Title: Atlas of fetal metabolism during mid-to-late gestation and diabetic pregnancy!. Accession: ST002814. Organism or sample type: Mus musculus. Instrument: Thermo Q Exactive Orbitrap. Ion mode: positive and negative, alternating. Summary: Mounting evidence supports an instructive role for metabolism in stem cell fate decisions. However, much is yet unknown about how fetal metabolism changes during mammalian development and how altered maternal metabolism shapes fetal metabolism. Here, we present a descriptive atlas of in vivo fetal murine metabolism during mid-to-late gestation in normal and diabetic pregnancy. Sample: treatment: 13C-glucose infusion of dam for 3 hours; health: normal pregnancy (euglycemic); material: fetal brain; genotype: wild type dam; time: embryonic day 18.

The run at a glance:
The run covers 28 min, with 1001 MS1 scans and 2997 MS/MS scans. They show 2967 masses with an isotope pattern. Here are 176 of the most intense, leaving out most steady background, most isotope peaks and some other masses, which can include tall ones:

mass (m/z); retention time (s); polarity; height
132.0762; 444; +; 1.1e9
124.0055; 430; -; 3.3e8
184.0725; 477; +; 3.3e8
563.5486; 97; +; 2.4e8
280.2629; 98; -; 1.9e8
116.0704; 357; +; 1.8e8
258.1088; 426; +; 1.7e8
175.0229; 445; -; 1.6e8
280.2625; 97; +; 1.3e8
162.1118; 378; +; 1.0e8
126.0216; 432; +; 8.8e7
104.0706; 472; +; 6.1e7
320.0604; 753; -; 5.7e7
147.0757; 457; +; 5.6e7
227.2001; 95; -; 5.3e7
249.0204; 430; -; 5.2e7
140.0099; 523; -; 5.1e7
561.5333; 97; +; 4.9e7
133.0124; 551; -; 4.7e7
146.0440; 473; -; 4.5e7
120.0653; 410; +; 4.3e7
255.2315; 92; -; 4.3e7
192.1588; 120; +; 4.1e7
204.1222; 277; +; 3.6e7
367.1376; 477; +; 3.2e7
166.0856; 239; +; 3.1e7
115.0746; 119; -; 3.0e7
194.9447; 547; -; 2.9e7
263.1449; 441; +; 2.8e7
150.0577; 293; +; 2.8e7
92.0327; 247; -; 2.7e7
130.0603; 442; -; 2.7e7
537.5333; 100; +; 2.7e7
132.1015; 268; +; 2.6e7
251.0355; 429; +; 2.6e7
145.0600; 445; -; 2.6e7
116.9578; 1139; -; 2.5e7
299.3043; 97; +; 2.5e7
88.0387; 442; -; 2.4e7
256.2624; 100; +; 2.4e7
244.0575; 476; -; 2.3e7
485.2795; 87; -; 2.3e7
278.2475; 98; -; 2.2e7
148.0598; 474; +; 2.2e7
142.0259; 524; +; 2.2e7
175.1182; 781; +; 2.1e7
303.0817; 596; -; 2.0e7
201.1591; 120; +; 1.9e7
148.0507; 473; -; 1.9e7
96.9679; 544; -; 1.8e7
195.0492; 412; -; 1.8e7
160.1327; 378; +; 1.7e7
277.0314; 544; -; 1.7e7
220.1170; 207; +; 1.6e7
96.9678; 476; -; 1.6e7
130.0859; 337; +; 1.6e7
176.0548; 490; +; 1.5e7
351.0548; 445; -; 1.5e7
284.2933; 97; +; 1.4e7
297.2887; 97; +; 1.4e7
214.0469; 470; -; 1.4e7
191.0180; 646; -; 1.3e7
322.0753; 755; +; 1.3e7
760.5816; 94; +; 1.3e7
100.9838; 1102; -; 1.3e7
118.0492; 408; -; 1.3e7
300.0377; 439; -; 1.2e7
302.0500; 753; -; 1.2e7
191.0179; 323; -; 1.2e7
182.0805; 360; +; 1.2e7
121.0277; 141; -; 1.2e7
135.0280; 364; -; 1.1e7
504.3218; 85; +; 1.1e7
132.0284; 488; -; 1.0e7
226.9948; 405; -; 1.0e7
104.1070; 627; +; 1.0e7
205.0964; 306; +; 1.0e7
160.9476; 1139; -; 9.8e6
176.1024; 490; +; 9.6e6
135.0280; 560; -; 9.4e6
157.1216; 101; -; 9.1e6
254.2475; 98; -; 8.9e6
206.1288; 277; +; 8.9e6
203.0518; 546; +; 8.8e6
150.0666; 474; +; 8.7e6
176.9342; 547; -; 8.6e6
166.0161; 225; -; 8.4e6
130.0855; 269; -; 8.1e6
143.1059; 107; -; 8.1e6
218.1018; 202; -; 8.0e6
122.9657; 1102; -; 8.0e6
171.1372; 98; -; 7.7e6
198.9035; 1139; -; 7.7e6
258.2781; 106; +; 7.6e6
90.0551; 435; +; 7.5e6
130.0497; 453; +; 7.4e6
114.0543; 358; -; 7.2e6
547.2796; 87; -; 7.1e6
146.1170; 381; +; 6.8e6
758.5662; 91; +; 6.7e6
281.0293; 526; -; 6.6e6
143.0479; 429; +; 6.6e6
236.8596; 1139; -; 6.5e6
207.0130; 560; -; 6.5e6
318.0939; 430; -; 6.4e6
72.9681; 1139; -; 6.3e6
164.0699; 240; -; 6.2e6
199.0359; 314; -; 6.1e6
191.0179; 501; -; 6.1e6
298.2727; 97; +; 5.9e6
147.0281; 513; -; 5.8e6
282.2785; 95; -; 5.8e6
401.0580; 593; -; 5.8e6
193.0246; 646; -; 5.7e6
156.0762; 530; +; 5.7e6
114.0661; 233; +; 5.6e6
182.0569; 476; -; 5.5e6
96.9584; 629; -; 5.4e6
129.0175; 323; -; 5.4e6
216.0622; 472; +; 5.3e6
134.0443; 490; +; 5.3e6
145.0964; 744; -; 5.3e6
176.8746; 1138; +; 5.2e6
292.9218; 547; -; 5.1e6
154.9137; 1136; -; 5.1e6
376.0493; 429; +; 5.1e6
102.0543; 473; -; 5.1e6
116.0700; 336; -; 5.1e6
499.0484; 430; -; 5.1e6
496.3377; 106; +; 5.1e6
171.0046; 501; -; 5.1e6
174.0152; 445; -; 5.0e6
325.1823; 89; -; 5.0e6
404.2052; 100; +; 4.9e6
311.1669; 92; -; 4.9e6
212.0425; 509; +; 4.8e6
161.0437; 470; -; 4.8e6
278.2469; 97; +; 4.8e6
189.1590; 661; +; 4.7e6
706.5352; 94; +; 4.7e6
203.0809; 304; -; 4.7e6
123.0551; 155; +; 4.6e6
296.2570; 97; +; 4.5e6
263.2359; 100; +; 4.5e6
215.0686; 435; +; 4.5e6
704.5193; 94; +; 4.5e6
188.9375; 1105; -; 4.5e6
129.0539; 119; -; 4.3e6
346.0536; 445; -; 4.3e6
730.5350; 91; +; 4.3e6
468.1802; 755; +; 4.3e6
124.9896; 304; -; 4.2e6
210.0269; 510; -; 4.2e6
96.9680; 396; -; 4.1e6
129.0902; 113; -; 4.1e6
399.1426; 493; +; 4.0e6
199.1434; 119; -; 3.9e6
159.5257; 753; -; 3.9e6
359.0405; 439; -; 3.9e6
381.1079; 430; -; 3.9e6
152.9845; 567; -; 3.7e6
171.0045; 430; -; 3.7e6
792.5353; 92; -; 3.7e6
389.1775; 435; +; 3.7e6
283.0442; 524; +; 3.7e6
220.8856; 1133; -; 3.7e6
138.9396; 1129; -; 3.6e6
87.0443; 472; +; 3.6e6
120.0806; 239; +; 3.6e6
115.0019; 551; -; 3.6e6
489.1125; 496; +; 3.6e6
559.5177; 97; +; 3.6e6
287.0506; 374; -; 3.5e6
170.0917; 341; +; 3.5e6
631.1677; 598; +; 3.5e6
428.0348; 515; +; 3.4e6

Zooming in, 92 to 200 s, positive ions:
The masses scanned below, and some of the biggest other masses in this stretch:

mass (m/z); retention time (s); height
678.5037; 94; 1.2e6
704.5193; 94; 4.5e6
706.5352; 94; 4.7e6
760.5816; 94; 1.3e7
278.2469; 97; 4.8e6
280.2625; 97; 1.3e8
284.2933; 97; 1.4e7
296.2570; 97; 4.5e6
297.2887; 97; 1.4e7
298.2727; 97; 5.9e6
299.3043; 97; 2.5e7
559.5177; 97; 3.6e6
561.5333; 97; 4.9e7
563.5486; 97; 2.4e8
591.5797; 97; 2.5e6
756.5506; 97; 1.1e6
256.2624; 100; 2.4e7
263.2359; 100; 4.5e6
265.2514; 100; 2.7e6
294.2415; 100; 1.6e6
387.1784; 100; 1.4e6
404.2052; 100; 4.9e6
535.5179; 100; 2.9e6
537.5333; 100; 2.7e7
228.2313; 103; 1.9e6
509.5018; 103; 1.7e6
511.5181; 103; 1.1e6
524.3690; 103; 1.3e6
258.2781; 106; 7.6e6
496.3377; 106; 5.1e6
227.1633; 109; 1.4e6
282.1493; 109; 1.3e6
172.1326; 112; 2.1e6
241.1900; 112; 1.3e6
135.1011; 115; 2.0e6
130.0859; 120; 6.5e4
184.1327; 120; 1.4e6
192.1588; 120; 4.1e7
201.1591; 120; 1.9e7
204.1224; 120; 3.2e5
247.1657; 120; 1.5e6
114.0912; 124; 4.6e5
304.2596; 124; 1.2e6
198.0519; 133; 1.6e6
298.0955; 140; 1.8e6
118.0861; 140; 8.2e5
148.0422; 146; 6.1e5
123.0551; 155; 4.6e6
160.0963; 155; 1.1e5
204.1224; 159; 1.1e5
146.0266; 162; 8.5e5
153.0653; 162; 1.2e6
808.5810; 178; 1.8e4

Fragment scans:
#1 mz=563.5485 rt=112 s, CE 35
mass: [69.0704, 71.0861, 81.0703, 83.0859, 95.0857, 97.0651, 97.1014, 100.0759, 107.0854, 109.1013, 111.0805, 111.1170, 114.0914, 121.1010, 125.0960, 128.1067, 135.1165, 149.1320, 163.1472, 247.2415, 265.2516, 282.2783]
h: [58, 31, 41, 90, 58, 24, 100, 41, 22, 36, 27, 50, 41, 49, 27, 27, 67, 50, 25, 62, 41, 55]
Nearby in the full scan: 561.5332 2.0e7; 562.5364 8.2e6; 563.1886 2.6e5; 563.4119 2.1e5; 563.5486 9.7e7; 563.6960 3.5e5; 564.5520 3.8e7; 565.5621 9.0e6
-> Ion formula C36H71N2O2+; adduct and structure open. (p = 1.00). Likely class: Fatty Acyls.
Peak assignments: 282.2783: C18H36NO+; 265.2516: C18H33O+; 247.2415: C18H31+; 163.1472: C12H19+; 149.1320: C11H17+; 135.1165: C10H15+; 128.1067: C7H14NO+; 125.0960: C8H13O+; 121.1010: C9H13+; 114.0914: C6H12NO+; 111.1170: C8H15+; 111.0805: C7H11O+; 109.1013: C8H13+; 107.0854: C8H11+; 100.0759: C5H10NO+; 97.1014: C7H13+; 97.0651: C6H9O+; 95.0857: C7H11+; 83.0859: C6H11+; 81.0703: C6H9+; 71.0861: C5H11+; 69.0704: C5H9+

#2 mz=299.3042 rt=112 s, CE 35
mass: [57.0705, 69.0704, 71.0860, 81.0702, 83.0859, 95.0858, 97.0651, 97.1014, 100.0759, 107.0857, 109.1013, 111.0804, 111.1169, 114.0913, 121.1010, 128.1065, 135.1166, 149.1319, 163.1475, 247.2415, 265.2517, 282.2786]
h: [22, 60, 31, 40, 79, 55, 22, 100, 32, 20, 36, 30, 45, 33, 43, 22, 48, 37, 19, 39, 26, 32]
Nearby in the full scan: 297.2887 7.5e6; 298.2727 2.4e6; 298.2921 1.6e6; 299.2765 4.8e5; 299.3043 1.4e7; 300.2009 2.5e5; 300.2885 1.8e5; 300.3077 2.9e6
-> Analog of FA 18:1 amide; mass difference +17.0265, +H3N. 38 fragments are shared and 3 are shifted. That gives C18H39N2O+. Most simply ammonia added, most simply the ammonium adduct of the same compound, position undetermined.
Peak assignments: 282.2786: C18H36NO+ loss of NH3; 163.1475: C12H19+; 149.1319: C11H17+; 135.1166: C10H15+; 128.1065: C7H14NO+ loss of C11H25N; 121.1010: C9H13+; 114.0913: C6H12NO+ loss of C12H27N; 111.1169: C8H15+ loss of C10H24N2O; 111.0804: C7H11O+; 109.1013: C8H13+; 107.0857: C8H11+; 100.0759: C5H10NO+ loss of C13H29N; 97.1014: C7H13+; 97.0651: C6H9O+; 95.0858: C7H11+; 83.0859: C6H11+; 81.0702: C6H9+; 71.0860: C5H11+; 69.0704: C5H9+; 57.0705: C4H9+

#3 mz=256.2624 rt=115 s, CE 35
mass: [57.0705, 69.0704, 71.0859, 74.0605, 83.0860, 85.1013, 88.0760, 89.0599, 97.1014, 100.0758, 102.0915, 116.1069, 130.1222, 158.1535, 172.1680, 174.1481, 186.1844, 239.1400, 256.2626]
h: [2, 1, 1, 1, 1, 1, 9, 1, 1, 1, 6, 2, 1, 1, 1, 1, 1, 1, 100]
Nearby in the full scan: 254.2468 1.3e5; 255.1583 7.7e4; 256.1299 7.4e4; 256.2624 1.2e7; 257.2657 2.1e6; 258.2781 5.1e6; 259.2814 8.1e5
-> [M+H]+, C16H33NO, C(CCCCCCCCCC)CCCCC(N)=O, Palmitamide [level 2] Shorthand FA 16:0 amide. Branching and double-bond position are not determined by this spectrum.
Peak assignments: 256.2626: C16H34NO+ precursor; 186.1844: C11H24NO+ loss of C5H10; 158.1535: C9H20NO+ loss of C7H14; 130.1222: C7H16NO+ loss of C9H18; 116.1069: C6H14NO+ loss of C10H20; 102.0915: C5H12NO+ loss of C11H22; 100.0758: C5H10NO+ loss of C11H24; 97.1014: C7H13+ loss of C9H21NO; 88.0760: C4H10NO+ loss of C12H24; 85.1013: C6H13+ loss of C10H21NO; 83.0860: C6H11+ loss of C10H23NO; 74.0605: C3H8NO+ loss of C13H26; 71.0859: C5H11+ loss of C11H23NO; 69.0704: C5H9+ loss of C11H25NO; 57.0705: C4H9+ loss of C12H25NO

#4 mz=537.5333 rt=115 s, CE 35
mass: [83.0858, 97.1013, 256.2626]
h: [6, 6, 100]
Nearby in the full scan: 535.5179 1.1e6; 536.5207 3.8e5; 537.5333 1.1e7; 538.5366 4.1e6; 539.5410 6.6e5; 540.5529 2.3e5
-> Ion formula C34H69N2O2+; adduct and structure open. (p = 0.90). Likely class: Fatty Acyls.
Peak assignments: 256.2626: C16H34NO+; 97.1013: C7H13+; 83.0858: C6H11+

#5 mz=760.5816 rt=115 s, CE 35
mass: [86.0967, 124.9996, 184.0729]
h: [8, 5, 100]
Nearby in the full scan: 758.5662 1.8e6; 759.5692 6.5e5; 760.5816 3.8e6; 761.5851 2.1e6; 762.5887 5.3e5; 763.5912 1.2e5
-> phosphatidylcholine; PC 34:1; C42H82NO8P; [M+H]+.
Peak assignments: 184.0729: C5H15NO4P+; 124.9996: C2H6O4P+; 86.0967: C5H12N+

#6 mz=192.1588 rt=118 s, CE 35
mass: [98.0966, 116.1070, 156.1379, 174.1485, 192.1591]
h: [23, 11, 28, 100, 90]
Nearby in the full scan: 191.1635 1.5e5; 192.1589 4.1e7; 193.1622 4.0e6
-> [M+H]+ of Triisopropanolamine (C9H21NO3); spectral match. CC(O)CN(CC(C)O)CC(C)O.
Peak assignments: 192.1591: C9H22NO3+ precursor; 174.1485: C9H20NO2+ loss of H2O; 156.1379: C9H18NO+ loss of 2 H2O; 116.1070: C6H14NO+ loss of C3H8O2; 98.0966: C6H12N+

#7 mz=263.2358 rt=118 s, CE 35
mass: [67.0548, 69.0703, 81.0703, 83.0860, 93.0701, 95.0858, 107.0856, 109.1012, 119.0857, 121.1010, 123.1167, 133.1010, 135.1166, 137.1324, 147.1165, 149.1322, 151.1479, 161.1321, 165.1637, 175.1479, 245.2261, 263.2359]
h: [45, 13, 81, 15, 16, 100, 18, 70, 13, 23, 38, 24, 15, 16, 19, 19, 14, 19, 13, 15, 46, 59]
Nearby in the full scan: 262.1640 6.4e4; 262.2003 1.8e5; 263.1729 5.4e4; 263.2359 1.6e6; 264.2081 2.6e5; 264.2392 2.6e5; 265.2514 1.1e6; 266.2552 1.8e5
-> Ion formula C18H31O+; adduct and structure open. (p = 1.00). Likely class: Fatty Acyls.
Peak assignments: 263.2359: C18H31O+ precursor; 245.2261: C18H29+ loss of H2O; 175.1479: C13H19+ loss of C5H12O; 165.1637: C12H21+ loss of C6H10O; 161.1321: C12H17+ loss of C6H14O; 151.1479: C11H19+ loss of C7H12O; 149.1322: C11H17+ loss of C7H14O; 147.1165: C11H15+ loss of C7H16O; 137.1324: C10H17+ loss of C8H14O; 135.1166: C10H15+ loss of C8H16O; 133.1010: C10H13+ loss of C8H18O; 123.1167: C9H15+ loss of C9H16O; 121.1010: C9H13+ loss of C9H18O; 119.0857: C9H11+ loss of C9H20O; 109.1012: C8H13+ loss of C10H18O; 107.0856: C8H11+ loss of C10H20O; 95.0858: C7H11+ loss of C11H20O; 93.0701: C7H9+ loss of C11H22O; 83.0860: C6H11+ loss of C12H20O; 81.0703: C6H9+ loss of C12H22O; 69.0703: C5H9+ loss of C13H22O; 67.0548: C5H7+ loss of C13H24O

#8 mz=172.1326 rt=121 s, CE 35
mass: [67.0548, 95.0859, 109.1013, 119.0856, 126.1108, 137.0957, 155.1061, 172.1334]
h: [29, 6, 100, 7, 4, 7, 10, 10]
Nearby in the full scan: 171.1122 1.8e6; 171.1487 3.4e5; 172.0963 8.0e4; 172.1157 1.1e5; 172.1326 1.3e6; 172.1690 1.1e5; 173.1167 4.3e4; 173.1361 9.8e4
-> C9H18NO2+; most likely C9H14O2 as [M+NH4]+. No structure assigned. (p = 0.81).
Peak assignments: 172.1334: C9H18NO2+ precursor; 155.1061: C9H15O2+ loss of NH3; 137.0957: C9H13O+ loss of H2O + NH3; 119.0856: C9H11+ loss of 2 H2O + NH3; 109.1013: C8H13+ loss of CH5NO2; 95.0859: C7H11+ loss of C2H7NO2; 67.0548: C5H7+ loss of C4H11NO2

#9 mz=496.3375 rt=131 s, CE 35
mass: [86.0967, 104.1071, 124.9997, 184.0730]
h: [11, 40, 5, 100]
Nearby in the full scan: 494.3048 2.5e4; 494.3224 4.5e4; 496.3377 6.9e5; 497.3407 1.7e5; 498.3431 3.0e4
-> Lipid: LPC 16:0 (C24H50NO7P, [M+H]+).
Peak assignments: 184.0730: C5H15NO4P+; 124.9997: C2H6O4P+; 104.1071: C5H14NO+; 86.0967: C5H12N+

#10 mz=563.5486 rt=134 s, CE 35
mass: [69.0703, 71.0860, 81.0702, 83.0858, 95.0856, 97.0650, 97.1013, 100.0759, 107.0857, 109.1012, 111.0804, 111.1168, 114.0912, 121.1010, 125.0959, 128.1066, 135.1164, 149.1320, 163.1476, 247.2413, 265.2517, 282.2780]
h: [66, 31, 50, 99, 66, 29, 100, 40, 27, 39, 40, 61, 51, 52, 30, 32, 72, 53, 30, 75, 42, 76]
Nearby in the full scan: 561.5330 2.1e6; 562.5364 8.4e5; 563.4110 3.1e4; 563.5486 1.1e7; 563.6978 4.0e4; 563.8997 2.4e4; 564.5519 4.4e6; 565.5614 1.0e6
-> This mass peaks at the same time as that of scan 2, and together they fit one molecule, C18H35NO, as [M+NH4]+ there and [2M+H]+ here. So this ion is probably C36H71N2O2+.
Peak assignments: 282.2780: C18H36NO+; 265.2517: C18H33O+; 247.2413: C18H31+; 163.1476: C12H19+; 149.1320: C11H17+; 135.1164: C10H15+; 128.1066: C7H14NO+; 125.0959: C8H13O+; 121.1010: C9H13+; 114.0912: C6H12NO+; 111.1168: C8H15+; 111.0804: C7H11O+; 109.1012: C8H13+; 107.0857: C8H11+; 100.0759: C5H10NO+; 97.1013: C7H13+; 97.0650: C6H9O+; 95.0856: C7H11+; 83.0858: C6H11+; 81.0702: C6H9+; 71.0860: C5H11+; 69.0703: C5H9+

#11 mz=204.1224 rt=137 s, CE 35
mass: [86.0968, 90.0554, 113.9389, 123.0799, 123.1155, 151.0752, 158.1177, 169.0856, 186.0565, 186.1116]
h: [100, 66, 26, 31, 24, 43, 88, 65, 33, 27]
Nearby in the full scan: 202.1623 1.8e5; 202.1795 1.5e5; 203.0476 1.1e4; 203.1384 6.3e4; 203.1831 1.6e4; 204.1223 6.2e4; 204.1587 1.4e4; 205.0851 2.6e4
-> Ion formula C9H18NO4+; adduct and structure open. (p = 0.99).
Peak assignments: 186.1116: C9H16NO3+ loss of H2O; 169.0856: C9H13O3+ loss of H2O + NH3; 158.1177: C8H16NO2+ loss of CH2O2; 151.0752: C9H11O2+ loss of 2 H2O + NH3; 123.0799: C8H11O+; 90.0554: C3H8NO2+ loss of C6H10O2; 86.0968: C5H12N+ loss of C4H6O4

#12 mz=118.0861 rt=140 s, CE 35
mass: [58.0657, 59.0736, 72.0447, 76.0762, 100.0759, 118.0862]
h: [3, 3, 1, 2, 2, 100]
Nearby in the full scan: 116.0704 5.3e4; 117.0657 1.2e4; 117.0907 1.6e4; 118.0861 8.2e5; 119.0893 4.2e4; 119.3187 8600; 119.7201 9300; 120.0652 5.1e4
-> Ion formula C5H12NO2+; adduct and structure open. (p = 1.00).
Peak assignments: 118.0862: C5H12NO2+ precursor; 100.0759: C5H10NO+ loss of H2O; 76.0762: C3H10NO+ loss of C2H2O; 72.0447: C3H6NO+ loss of C2H6O; 58.0657: C3H8N+ loss of C2H4O2

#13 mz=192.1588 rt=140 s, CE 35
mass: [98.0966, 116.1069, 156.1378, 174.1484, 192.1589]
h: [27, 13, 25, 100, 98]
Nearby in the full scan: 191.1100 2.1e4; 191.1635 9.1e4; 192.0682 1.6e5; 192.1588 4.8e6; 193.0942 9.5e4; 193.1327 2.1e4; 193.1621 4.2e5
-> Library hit: Triisopropanolamine; C9H21NO3; [M+H]+; CC(O)CN(CC(C)O)CC(C)O.
Peak assignments: 192.1589: C9H22NO3+ precursor; 174.1484: C9H20NO2+ loss of H2O; 156.1378: C9H18NO+ loss of 2 H2O; 116.1069: C6H14NO+ loss of C3H8O2; 98.0966: C6H12N+

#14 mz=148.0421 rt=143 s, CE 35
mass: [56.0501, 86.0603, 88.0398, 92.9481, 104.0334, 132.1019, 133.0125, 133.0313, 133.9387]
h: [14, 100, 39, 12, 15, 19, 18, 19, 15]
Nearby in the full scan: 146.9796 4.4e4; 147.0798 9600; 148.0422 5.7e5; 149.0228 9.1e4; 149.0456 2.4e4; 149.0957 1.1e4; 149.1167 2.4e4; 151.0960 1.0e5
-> Ion formula C5H10NO2S+; adduct and structure open. (p = 0.99).
Peak assignments: 88.0398: C3H6NO2+ loss of C2H4S; 86.0603: C4H8NO+ loss of CH2OS; 56.0501: C3H6N+ loss of C2H4O2S

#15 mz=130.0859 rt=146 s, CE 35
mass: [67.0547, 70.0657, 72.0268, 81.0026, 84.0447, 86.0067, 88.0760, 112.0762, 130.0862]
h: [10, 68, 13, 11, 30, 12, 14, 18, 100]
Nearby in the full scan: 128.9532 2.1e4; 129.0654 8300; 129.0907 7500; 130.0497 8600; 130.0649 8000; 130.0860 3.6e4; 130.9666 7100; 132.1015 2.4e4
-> Ion formula C6H12NO2+; adduct and structure open. (p = 1.00).
Peak assignments: 130.0862: C6H12NO2+ precursor; 112.0762: C6H10NO+ loss of H2O; 88.0760: C4H10NO+ loss of C2H2O; 84.0447: C4H6NO+ loss of C2H6O; 70.0657: C4H8N+ loss of C2H4O2; 67.0547: C5H7+ loss of CH5NO2

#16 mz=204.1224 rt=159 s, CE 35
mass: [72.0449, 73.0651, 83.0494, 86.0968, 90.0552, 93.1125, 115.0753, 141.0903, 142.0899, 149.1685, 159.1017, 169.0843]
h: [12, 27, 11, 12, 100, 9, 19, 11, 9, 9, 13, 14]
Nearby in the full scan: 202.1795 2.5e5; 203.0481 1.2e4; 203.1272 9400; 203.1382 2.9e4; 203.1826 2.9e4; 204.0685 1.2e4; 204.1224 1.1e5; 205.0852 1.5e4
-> Ion formula C9H18NO4+; adduct and structure open. (p = 0.99). Likely class: Carboxylic acids and derivatives.
Peak assignments: 159.1017: C8H15O3+ loss of CH3NO; 141.0903: C8H13O2+ loss of CH5NO2; 115.0753: C6H11O2+ loss of C3H7NO2; 90.0552: C3H8NO2+ loss of C6H10O2; 86.0968: C5H12N+ loss of C4H6O4; 83.0494: C5H7O+ loss of C4H11NO3; 73.0651: C4H9O+ loss of C5H9NO3; 72.0449: C3H6NO+ loss of C6H12O3

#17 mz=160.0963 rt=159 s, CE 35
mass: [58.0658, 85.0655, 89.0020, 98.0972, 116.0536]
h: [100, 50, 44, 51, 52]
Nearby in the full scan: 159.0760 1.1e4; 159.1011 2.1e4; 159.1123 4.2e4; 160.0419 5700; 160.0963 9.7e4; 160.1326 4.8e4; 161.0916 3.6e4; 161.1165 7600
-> Ion formula C7H14NO3+; adduct and structure open. (p = 0.92).
Peak assignments: 98.0972: C6H12N+ loss of CH2O3; 85.0655: C5H9O+ loss of C2H5NO2; 58.0658: C3H8N+ loss of C4H6O3
Chance of each structure: 4-hydroxy-1,1-dimethyl-3-pyrrolidin-1-iumcarboxylic acid, C[N+]1(C)CC(O)C(C(=O)[O-])C1 as [M+H]+, p=7%; 3-hydroxy-1,1-dimethylpyrrolidin-1-ium-2-carboxylate, C[N+]1(C)CCC(O)C1C(=O)[O-] as [M+H]+, p=5%; 1,1-dimethylpyrrolidin-1-ium-2-carboperoxoic acid, C[N+]1(C)CCCC1C(=O)OO as [M]+, p=4%; other, p=84%

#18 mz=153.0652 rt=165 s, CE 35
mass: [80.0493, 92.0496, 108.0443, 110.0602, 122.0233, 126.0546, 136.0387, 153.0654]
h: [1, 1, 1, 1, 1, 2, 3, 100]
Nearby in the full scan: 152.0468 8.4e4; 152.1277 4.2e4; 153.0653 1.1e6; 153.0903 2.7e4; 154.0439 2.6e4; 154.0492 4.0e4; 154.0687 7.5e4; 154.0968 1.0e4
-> C7H8N2O2, seen as [M+H]+; assigned to N1-Methyl-2-pyridone-5-carboxamide, Cn1cc(C(N)=O)ccc1=O. (p = 0.95). Likely class: Pyridines and derivatives.
Peak assignments: 153.0654: C7H9N2O2+ precursor; 136.0387: C7H6NO2+ loss of NH3; 126.0546: C6H8NO2+ loss of HCN; 122.0233: C6H4NO2+ loss of CH5N; 110.0602: C6H8NO+ loss of HNCO; 108.0443: C6H6NO+ loss of CH3NO; 92.0496: C6H6N+ loss of CH3NO2; 80.0493: C5H6N+ loss of C2H3NO2
Chance of each structure for C7H8N2O2 [M+H]+: N1-Methyl-2-pyridone-5-carboxamide, Cn1cc(C(N)=O)ccc1=O, p=95%; other, p=5%

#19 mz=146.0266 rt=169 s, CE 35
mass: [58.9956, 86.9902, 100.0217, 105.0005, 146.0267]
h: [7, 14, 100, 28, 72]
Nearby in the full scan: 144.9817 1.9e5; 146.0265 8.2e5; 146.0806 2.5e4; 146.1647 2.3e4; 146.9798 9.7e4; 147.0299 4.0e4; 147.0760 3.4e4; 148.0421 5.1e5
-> Ion formula C5H8NO2S+; adduct and structure open. (p = 1.00). Likely class: Carboxylic acids and derivatives.
Peak assignments: 146.0267: C5H8NO2S+ precursor; 105.0005: C3H5O2S+ loss of C2H3N; 100.0217: C4H6NS+ loss of CH2O2; 86.9902: C3H3OS+ loss of C2H5NO; 58.9956: C2H3S+ loss of C3H5NO2

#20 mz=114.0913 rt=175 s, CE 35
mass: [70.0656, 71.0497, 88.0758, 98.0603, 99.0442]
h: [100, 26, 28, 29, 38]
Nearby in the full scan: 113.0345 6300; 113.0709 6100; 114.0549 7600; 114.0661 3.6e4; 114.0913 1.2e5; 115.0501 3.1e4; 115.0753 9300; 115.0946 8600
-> Ion formula C6H12NO+; adduct and structure open. (p = 0.96).
Peak assignments: 98.0603: C5H8NO+ loss of CH4; 88.0758: C4H10NO+ loss of C2H2; 71.0497: C4H7O+ loss of C2H5N; 70.0656: C4H8N+ loss of C2H4O

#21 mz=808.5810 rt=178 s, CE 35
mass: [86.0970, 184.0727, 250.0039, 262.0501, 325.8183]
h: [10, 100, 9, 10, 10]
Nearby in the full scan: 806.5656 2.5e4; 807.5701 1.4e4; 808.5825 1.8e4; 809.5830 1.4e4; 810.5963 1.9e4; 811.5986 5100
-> phosphatidylcholine; PC 38:5; C46H82NO8P; [M+H]+.
Peak assignments: 184.0727: C5H15NO4P+; 86.0970: C5H12N+

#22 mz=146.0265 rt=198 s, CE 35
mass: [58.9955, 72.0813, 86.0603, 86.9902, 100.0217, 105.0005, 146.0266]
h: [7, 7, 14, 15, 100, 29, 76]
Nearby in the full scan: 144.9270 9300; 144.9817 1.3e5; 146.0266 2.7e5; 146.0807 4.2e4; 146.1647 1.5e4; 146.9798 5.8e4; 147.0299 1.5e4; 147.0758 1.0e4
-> Ion formula C5H8NO2S+; adduct and structure open. (p = 1.00). Likely class: Carboxylic acids and derivatives.
Peak assignments: 146.0266: C5H8NO2S+ precursor; 105.0005: C3H5O2S+ loss of C2H3N; 100.0217: C4H6NS+ loss of CH2O2; 86.9902: C3H3OS+ loss of C2H5NO; 86.0603: C4H8NO+ loss of COS; 58.9955: C2H3S+ loss of C3H5NO2

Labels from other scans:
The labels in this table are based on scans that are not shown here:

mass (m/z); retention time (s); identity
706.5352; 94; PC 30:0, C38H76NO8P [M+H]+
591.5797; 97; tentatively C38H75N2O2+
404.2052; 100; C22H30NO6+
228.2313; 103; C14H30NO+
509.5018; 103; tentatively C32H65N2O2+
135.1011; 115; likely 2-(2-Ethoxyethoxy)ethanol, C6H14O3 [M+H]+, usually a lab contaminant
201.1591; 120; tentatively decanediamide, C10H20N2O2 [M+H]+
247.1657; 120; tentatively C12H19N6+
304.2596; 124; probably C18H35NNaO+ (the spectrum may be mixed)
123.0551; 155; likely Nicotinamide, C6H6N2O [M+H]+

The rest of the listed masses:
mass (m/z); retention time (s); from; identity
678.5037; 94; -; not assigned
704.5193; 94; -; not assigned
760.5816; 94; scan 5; PC 34:1, C42H82NO8P [M+H]+
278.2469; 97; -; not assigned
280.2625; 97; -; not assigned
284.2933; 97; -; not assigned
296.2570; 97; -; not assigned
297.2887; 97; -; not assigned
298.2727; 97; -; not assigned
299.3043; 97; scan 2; C18H39N2O+, which with 563.5486 fits [M+NH4]+ of C18H35NO
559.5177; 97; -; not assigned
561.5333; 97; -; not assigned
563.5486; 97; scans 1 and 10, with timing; probably [2M+H]+ of the molecule that gives 299.3043 (C18H35NO)
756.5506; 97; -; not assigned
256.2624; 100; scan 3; putatively Palmitamide or an isomer, C16H33NO [M+H]+, usually a lab contaminant
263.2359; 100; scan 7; C18H31O+
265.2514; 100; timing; probably an in-source fragment of the molecule that gives 563.5486 (C36H71N2O2+)
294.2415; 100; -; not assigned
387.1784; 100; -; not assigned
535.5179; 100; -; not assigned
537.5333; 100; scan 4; C34H69N2O2+
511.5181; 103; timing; probably [2M+H]+ of the molecule that gives 256.2624 (putatively Palmitamide or an isomer), usually a lab contaminant
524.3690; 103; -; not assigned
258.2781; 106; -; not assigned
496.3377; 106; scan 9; LPC 16:0, C24H50NO7P [M+H]+
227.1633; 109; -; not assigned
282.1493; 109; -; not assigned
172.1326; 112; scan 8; probably C9H14O2 [M+NH4]+
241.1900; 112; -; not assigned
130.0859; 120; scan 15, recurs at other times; C6H12NO2+ (perhaps background, or a peak's tail)
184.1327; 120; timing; probably [M+H-NH3]+ of the molecule that gives 201.1591 (tentatively decanediamide)
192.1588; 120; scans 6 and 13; putatively Triisopropanolamine, C9H21NO3 [M+H]+, usually a lab contaminant
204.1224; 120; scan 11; C9H18NO4+
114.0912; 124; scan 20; C6H12NO+
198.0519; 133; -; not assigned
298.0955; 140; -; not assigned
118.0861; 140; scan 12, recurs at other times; C5H12NO2+ (perhaps background, or a peak's tail)
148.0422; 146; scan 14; C5H10NO2S+
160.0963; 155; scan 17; C7H14NO3+
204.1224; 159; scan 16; C9H18NO4+
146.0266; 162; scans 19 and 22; C5H8NO2S+
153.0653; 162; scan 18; N1-Methyl-2-pyridone-5-carboxamide, C7H8N2O2 [M+H]+
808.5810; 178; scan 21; PC 38:5, C46H82NO8P [M+H]+

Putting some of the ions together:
- At 97 s, 2 masses probably come from one molecule, C18H35NO: 299.3043 [M+NH4]+ and 563.5486 [2M+H]+.
- At 100 s, 2 masses probably come from one molecule, putatively Palmitamide or an isomer (C16H33NO), usually a lab contaminant: 256.2624 [M+H]+ and 511.5181 [2M+H]+.
- At 120 s, 2 masses probably come from one molecule, tentatively decanediamide (C10H20N2O2): 201.1591 [M+H]+ and 184.1327 [M+H-NH3]+.